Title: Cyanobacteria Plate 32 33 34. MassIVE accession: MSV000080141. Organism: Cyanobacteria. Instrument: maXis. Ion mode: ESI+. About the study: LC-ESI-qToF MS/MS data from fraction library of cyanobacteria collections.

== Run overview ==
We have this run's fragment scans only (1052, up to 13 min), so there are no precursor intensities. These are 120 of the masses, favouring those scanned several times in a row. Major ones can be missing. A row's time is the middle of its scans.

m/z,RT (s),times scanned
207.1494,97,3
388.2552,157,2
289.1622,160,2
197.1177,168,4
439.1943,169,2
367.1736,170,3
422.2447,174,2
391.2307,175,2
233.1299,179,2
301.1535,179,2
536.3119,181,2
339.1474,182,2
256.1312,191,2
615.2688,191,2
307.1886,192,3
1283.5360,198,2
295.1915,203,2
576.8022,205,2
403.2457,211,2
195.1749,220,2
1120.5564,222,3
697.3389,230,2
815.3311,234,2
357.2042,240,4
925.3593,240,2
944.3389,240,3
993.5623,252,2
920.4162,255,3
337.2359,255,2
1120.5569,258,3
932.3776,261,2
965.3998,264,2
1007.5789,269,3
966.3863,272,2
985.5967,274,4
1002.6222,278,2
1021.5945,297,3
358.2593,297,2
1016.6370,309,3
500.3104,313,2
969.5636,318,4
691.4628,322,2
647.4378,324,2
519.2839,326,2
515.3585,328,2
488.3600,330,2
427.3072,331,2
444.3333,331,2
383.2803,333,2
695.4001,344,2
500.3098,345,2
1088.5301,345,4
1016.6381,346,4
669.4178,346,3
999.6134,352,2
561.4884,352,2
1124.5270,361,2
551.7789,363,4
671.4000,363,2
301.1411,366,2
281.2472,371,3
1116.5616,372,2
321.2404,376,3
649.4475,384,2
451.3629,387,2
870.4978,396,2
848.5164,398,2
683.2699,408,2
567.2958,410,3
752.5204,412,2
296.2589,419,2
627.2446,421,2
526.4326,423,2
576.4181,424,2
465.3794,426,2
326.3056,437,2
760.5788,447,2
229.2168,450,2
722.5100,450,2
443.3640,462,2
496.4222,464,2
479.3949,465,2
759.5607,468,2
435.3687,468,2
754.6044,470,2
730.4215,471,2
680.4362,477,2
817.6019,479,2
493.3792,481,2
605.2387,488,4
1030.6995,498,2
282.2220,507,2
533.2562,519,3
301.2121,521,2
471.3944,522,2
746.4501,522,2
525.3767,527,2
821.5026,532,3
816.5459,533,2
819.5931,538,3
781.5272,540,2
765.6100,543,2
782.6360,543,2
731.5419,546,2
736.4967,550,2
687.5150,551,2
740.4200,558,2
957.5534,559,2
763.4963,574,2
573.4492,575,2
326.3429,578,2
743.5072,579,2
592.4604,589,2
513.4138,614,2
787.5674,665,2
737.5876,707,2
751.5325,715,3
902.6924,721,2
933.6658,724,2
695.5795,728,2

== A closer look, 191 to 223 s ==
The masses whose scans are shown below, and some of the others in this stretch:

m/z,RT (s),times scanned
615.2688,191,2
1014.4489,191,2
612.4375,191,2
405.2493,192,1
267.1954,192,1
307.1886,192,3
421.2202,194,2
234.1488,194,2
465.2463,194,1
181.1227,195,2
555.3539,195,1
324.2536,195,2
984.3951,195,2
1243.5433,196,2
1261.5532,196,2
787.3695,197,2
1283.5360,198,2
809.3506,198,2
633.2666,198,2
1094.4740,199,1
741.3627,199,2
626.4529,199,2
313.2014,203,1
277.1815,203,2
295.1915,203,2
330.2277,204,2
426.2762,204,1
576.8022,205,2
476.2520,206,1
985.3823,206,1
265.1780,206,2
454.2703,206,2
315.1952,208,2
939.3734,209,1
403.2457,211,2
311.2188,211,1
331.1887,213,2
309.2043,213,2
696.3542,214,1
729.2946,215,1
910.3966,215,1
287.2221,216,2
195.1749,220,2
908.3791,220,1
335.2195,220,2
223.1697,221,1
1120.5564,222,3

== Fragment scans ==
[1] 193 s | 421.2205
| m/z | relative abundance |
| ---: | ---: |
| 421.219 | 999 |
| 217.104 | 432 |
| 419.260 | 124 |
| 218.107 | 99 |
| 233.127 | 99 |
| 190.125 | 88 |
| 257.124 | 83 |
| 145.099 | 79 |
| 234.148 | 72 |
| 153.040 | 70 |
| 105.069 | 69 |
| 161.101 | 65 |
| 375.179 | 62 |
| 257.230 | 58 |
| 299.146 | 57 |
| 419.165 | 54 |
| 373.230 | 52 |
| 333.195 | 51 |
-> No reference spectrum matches. No confident formula. Losses from the precursor: C2H6O to 375.179.

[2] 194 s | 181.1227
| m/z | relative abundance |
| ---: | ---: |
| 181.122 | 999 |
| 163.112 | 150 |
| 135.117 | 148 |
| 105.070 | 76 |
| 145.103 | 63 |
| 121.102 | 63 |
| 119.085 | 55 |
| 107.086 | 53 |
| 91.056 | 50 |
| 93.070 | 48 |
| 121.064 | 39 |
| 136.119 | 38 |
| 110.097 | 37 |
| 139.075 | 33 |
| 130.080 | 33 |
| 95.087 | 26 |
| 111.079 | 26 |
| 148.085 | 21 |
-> Likely formula C11H16O2 ([M+H]+, ion C11H17O2+). Confidence 0.93.
Possible structures for C11H16O2 [M+H]+ (probability): 0.31 Dihydroactinidiolide, CC1(C)CCCC2(C)OC(=O)C=C12; 0.05 3,4-dimethyl-1-oxaspiro[4.5]dec-3-en-2-one, CC1=C(C)C2(CCCCC2)OC1=O; 0.04 CC1=C(C)C2(C)CC(=O)OC2(C)C1; 0.03 5,6,7a-trimethyl-3,3a,4,7-tetrahydro-1-benzofuran-2-one, CC1=C(C)CC2(C)OC(=O)CC2C1; 0.57 other
Annotated peaks: 93.070 C7H9+ (C4H8O2 lost); 105.070 C8H9+ (C3H8O2 lost); 107.086 C8H11+ (C3H6O2 lost); 119.085 C9H11+ (C2H6O2 lost); 121.064 C8H9O+ (C3H8O lost); 121.102 C9H13+ (C2H4O2 lost); 135.117 C10H15+ (CH2O2 lost); 139.075 C8H11O2+ (C3H6 lost); 163.112 C11H15O+ (H2O lost); 181.122 C11H17O2+ precursor

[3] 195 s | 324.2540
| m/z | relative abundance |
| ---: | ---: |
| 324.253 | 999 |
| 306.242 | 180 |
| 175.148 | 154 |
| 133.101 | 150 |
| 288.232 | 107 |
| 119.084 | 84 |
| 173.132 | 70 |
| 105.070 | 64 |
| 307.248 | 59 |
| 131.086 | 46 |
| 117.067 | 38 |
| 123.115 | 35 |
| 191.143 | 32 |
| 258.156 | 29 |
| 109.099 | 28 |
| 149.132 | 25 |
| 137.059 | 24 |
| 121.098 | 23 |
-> Likely formula C19H33NO3 ([M+H]+, ion C19H34NO3+). Confidence 0.85.
Annotated peaks: 105.070 C8H9+; 131.086 C10H11+; 133.101 C10H13+; 137.059 C8H9O2+; 149.132 C11H17+; 173.132 C13H17+; 175.148 C13H19+; 191.143 C13H19O+; 288.232 C19H30NO+ (2 H2O lost); 306.242 C19H32NO2+ (H2O lost); 324.253 C19H34NO3+ precursor

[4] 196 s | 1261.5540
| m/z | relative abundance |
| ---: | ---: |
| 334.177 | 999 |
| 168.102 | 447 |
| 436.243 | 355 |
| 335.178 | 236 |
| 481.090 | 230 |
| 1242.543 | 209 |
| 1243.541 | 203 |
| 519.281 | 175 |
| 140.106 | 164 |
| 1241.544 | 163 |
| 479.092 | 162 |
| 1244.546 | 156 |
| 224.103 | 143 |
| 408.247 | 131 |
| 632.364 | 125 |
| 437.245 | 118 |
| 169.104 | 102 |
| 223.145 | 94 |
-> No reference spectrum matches. No confident formula. Losses from the precursor: H2O to 1243.541, HF to 1241.544.

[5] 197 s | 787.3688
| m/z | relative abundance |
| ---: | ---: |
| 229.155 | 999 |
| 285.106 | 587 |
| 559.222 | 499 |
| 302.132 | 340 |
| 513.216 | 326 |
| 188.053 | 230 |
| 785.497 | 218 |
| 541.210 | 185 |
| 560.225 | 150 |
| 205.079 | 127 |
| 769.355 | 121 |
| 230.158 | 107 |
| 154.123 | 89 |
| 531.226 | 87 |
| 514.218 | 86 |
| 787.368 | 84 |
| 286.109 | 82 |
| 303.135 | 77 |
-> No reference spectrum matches. No confident formula. Losses from the precursor: H2O to 769.355. Low-mass fragments fit 154.123 C9H16NO+.

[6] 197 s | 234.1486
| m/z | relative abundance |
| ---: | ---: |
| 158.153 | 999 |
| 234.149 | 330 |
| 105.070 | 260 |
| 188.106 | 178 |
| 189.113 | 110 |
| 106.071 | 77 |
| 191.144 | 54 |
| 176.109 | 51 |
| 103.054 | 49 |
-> Best ion formula, uncertain: C14H20NO2+.

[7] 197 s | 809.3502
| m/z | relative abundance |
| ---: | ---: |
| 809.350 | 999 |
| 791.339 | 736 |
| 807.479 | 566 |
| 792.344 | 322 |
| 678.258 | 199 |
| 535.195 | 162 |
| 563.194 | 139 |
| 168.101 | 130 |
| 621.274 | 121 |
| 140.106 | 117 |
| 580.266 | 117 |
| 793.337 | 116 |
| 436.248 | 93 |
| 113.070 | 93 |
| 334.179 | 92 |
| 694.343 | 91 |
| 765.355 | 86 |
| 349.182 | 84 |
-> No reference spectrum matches. No confident formula. Losses from the precursor: H2O to 791.339, CO2 to 765.355.

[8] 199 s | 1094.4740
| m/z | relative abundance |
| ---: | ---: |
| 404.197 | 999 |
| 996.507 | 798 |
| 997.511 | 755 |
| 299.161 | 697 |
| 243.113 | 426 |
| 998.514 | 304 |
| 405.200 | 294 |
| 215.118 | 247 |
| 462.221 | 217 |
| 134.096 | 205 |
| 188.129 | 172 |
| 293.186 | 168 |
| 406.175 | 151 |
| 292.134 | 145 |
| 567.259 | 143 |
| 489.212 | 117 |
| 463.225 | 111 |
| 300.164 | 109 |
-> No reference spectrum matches. No confident formula. Low-mass fragments fit 134.096 C9H12N+.

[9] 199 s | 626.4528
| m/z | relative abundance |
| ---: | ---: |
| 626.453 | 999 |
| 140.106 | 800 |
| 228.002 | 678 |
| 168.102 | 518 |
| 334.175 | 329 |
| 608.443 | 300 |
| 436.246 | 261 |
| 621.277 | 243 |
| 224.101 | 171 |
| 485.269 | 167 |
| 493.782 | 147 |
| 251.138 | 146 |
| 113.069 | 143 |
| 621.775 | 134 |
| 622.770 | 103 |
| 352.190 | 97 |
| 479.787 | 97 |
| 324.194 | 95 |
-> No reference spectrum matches. No confident formula. Losses from the precursor: H2O to 608.443.

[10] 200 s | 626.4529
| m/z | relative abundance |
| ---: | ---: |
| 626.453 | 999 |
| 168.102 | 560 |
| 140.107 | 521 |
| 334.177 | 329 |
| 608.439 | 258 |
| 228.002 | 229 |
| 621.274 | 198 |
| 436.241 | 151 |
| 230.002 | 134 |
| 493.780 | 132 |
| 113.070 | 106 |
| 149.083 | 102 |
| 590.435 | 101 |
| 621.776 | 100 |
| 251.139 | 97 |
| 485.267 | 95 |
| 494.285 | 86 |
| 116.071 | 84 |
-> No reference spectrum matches. No confident formula. Losses from the precursor: H2O to 608.439. Low-mass fragments fit 116.071 C5H10NO2+, 113.070 C5H9N2O+.

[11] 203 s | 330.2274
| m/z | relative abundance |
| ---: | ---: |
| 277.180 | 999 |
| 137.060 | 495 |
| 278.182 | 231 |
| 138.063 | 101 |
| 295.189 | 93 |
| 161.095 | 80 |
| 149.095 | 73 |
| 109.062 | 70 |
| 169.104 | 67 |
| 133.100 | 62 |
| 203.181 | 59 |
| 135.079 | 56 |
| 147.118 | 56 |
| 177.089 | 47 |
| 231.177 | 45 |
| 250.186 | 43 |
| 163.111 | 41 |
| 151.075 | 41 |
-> Likely formula C17H28O5 ([M+NH4]+, ion C17H32NO5+). Confidence 0.90.
Possible structures for C17H28O5 [M+NH4]+ (probability): 0.41 11-(2-hydroxy-3,4-dimethyl-5-oxofuran-2-yl)undecanoic acid, CC1=C(C)C(O)(CCCCCCCCCCC(=O)O)OC1=O; 0.03 O=C(O)CCCCCCCCCCCCC1=CC(=O)OC1O (in silico); 0.56 other
Annotated peaks: 137.060 C8H9O2+; 147.118 C11H15+; 149.095 C10H13O+; 151.075 C9H11O2+; 161.095 C11H13O+; 163.111 C11H15O+; 277.180 C17H25O3+ (2 H2O + NH3 lost); 295.189 C17H27O4+ (H2O + NH3 lost)

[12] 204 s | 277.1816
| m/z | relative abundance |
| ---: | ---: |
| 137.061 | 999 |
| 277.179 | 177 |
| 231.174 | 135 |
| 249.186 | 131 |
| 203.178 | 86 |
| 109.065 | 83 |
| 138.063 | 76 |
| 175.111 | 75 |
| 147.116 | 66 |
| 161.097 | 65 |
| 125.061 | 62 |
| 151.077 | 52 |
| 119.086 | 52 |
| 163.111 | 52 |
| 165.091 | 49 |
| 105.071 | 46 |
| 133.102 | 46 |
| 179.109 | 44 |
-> Appears at about the same time as scan 11, and together they fit one molecule, C17H28O5, as [M+NH4]+ there and [M+H-2H2O]+ here. The ion is then C17H25O3+.
Annotated peaks: 109.065 C7H9O+; 119.086 C9H11+; 125.061 C7H9O2+; 137.061 C8H9O2+; 147.116 C11H15+; 163.111 C11H15O+; 165.091 C10H13O2+; 175.111 C12H15O+; 203.178 C15H23+ (C2H2O3 lost); 231.174 C16H23O+ (CH2O2 lost); 249.186 C16H25O2+ (CO lost); 277.179 C17H25O3+ precursor

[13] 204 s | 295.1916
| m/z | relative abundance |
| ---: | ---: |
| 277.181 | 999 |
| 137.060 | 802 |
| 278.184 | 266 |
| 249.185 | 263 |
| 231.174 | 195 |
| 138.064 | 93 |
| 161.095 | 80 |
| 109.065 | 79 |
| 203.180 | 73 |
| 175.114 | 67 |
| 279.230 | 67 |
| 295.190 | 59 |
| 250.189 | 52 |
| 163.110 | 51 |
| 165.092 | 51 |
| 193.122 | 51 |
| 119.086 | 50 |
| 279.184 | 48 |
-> Comes out with scan 11, and together they fit one molecule, C17H28O5, as [M+NH4]+ there and [M+H-H2O]+ here. So this ion is probably C17H27O4+.
Annotated peaks: 109.065 C7H9O+; 119.086 C9H11+; 137.060 C8H9O2+; 163.110 C11H15O+; 165.092 C10H13O2+; 193.122 C12H17O2+; 203.180 C15H23+ (C2H4O4 lost); 231.174 C16H23O+ (CH2O2 + H2O lost); 249.185 C16H25O2+ (CH2O2 lost); 277.181 C17H25O3+ (H2O lost); 295.190 C17H27O4+ precursor

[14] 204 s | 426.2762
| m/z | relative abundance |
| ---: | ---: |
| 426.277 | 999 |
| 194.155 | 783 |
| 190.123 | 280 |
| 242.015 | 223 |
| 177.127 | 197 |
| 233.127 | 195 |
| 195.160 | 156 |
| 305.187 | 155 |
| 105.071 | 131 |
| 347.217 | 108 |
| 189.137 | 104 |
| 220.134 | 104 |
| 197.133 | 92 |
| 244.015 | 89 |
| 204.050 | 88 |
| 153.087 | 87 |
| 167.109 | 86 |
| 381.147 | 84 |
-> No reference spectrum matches. No confident formula.

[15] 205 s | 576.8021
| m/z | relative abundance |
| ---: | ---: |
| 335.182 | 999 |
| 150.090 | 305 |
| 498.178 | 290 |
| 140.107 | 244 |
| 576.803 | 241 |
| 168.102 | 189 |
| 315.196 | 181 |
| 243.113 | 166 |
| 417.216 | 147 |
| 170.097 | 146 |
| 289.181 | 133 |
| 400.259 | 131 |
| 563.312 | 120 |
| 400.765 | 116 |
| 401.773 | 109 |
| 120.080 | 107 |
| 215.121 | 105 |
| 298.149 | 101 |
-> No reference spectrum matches. No confident formula. Low-mass fragments fit 170.097 C12H12N+, 120.080 C8H10N+.

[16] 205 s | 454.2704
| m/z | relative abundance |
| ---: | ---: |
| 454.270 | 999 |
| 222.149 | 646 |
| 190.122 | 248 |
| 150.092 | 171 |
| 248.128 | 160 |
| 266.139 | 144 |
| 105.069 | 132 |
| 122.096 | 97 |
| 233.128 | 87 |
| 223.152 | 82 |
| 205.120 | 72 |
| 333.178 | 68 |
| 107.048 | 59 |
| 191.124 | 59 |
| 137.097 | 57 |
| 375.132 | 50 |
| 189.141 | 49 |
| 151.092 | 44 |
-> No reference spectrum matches. No confident formula. Low-mass fragments fit 150.092 C9H12NO+, 122.096 C8H12N+, 105.069 C8H9+.

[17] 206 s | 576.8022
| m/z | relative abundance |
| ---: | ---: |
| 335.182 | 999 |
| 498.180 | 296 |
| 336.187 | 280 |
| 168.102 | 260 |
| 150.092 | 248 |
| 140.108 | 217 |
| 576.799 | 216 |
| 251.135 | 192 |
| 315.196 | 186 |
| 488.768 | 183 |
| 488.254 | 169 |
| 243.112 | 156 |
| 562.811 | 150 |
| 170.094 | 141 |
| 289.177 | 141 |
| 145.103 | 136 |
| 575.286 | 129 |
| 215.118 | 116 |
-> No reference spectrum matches. No confident formula. Low-mass fragments fit 150.092 C9H12NO+, 140.108 C8H14NO+.

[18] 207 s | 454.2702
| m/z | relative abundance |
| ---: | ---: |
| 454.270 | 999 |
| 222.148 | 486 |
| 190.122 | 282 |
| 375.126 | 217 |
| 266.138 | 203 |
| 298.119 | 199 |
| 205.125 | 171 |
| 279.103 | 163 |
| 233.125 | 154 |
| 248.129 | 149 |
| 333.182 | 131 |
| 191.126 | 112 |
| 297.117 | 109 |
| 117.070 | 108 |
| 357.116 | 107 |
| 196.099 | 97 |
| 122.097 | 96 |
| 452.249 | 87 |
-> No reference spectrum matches. No confident formula. Low-mass fragments fit 122.097 C8H12N+, 117.070 C9H9+.

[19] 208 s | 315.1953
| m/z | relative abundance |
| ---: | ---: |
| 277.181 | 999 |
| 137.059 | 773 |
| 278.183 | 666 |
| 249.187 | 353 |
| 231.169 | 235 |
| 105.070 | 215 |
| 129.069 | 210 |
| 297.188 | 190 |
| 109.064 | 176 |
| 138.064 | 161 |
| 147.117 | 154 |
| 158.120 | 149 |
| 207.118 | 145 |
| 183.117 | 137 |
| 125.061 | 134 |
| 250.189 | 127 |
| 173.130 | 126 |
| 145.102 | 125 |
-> Best ion formula, uncertain: C20H27O3+. A better scan would help confirm this.

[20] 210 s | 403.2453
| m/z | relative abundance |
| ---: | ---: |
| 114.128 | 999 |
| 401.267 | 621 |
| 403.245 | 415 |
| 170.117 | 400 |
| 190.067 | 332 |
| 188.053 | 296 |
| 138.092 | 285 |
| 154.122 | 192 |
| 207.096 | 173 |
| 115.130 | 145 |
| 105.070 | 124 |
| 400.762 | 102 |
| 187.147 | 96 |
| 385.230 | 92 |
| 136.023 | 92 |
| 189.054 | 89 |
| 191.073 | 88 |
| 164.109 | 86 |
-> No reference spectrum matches. No confident formula. Low-mass fragments fit 138.092 C8H12NO+, 114.128 C7H16N+, 105.070 C8H9+.

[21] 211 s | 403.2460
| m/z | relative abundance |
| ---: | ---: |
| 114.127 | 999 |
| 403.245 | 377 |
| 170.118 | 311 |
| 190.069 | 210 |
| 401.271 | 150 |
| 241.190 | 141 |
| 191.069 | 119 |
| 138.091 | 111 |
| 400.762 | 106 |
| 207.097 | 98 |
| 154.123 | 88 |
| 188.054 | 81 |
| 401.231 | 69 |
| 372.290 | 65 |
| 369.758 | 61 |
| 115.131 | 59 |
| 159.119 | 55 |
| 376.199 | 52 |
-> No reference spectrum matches. No confident formula. Low-mass fragments fit 170.118 C9H16NO2+, 114.127 C7H16N+.

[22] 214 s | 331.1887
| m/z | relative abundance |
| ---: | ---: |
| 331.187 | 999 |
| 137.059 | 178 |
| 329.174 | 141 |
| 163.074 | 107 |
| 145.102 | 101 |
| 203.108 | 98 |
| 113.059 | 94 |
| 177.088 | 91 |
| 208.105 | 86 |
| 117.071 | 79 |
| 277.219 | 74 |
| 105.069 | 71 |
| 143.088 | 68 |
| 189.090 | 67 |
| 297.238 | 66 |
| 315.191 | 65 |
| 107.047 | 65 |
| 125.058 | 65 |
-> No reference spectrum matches. No confident formula. Low-mass fragments fit 145.102 C11H13+, 117.071 C9H9+, 105.069 C8H9+.

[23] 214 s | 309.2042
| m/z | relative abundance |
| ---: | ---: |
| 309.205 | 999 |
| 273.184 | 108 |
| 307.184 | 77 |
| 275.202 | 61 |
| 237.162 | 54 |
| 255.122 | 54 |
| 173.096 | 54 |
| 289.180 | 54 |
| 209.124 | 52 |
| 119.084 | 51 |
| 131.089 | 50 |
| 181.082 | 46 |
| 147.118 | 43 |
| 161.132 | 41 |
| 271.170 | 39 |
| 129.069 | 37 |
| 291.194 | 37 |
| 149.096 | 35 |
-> Best ion formula, uncertain: C18H29O4+. This ion alone may not settle the call.

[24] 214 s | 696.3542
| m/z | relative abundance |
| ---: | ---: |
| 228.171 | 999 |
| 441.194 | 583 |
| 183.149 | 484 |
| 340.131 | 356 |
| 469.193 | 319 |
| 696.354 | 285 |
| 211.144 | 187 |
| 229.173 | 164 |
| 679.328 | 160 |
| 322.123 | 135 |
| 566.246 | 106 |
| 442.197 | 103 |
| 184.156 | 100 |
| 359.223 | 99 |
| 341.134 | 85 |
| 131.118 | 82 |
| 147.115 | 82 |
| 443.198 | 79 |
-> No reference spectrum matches. No confident formula. Losses from the precursor: NH3 to 679.328. Low-mass fragments fit 131.118 C6H15N2O+.

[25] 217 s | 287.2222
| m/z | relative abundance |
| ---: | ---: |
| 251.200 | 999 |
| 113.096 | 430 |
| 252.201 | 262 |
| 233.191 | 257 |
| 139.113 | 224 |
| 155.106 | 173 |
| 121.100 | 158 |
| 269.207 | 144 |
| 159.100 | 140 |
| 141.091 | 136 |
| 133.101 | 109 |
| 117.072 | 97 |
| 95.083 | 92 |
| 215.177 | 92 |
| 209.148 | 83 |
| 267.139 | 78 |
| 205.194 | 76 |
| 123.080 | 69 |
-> Best ion formula, uncertain: C16H31O4+. This ion alone may not settle the call. Confidence 0.66.
Annotated peaks: 113.096 C7H13O+; 123.080 C8H11O+; 133.101 C10H13+; 141.091 C8H13O2+; 155.106 C9H15O2+; 205.194 C15H25+; 233.191 C16H25O+ (3 H2O lost); 251.200 C16H27O2+ (2 H2O lost)

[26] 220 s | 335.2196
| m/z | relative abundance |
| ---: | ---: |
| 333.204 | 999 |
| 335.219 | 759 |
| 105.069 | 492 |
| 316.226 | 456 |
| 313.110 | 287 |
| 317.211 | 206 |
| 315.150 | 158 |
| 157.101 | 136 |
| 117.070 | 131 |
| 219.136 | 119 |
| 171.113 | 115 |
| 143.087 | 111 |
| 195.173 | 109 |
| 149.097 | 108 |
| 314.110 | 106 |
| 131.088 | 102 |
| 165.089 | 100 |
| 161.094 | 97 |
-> Best ion formula, uncertain: C18H32NaO4+.

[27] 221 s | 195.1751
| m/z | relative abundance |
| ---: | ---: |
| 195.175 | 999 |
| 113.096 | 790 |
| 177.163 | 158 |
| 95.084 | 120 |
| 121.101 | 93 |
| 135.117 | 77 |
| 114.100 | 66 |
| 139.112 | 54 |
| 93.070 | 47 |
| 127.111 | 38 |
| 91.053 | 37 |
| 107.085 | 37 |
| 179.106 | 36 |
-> Ion formula C13H23O+; adduct and structure open. Confidence 1.00.
Annotated peaks: 91.053 C7H7+; 93.070 C7H9+; 95.084 C7H11+; 107.085 C8H11+ (C5H12O lost); 113.096 C7H13O+ (C6H10 lost); 121.101 C9H13+ (C4H10O lost); 127.111 C8H15O+ (C5H8 lost); 135.117 C10H15+ (C3H8O lost); 139.112 C9H15O+ (C4H8 lost); 177.163 C13H21+ (H2O lost); 195.175 C13H23O+ precursor

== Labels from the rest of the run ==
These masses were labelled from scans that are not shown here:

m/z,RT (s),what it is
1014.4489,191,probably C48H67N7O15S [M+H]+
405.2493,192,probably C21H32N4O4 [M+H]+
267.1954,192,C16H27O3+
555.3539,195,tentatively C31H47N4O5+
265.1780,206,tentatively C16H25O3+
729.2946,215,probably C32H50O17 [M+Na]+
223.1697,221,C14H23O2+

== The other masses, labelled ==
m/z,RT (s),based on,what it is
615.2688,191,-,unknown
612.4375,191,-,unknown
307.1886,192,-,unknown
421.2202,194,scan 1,unknown
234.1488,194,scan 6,tentatively C14H20NO2+
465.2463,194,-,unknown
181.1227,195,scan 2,probably C11H16O2 [M+H]+
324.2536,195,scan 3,probably C19H33NO3 [M+H]+
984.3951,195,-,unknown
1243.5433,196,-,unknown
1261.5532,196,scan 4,unknown
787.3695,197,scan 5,unknown
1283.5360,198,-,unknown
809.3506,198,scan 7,unknown
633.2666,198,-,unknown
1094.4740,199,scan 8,unknown
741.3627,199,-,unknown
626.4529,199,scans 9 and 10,unknown
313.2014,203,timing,probably [M+H]+ of the molecule that gives 330.2277 (C17H28O5)
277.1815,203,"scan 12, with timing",probably [M+H-2H2O]+ of the molecule that gives 330.2277 (C17H28O5)
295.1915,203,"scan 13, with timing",probably [M+H-H2O]+ of the molecule that gives 330.2277 (C17H28O5)
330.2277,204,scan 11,probably C17H28O5 [M+NH4]+
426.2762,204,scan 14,unknown
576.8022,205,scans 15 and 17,unknown
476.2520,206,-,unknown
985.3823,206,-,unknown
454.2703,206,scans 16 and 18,unknown
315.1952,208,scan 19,tentatively C20H27O3+
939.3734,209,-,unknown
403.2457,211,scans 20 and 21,unknown
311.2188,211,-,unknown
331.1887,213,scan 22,unknown
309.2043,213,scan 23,tentatively C18H29O4+
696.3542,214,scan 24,unknown
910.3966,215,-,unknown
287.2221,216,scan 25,tentatively C16H31O4+
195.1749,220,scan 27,C13H23O+
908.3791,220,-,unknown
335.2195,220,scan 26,tentatively C18H32NaO4+
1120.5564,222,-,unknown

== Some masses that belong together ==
- At 204 s, 4 masses probably come from one molecule, C17H28O5: 330.2277 [M+NH4]+, 313.2014 [M+H]+, 295.1915 [M+H-H2O]+ and 277.1815 [M+H-2H2O]+.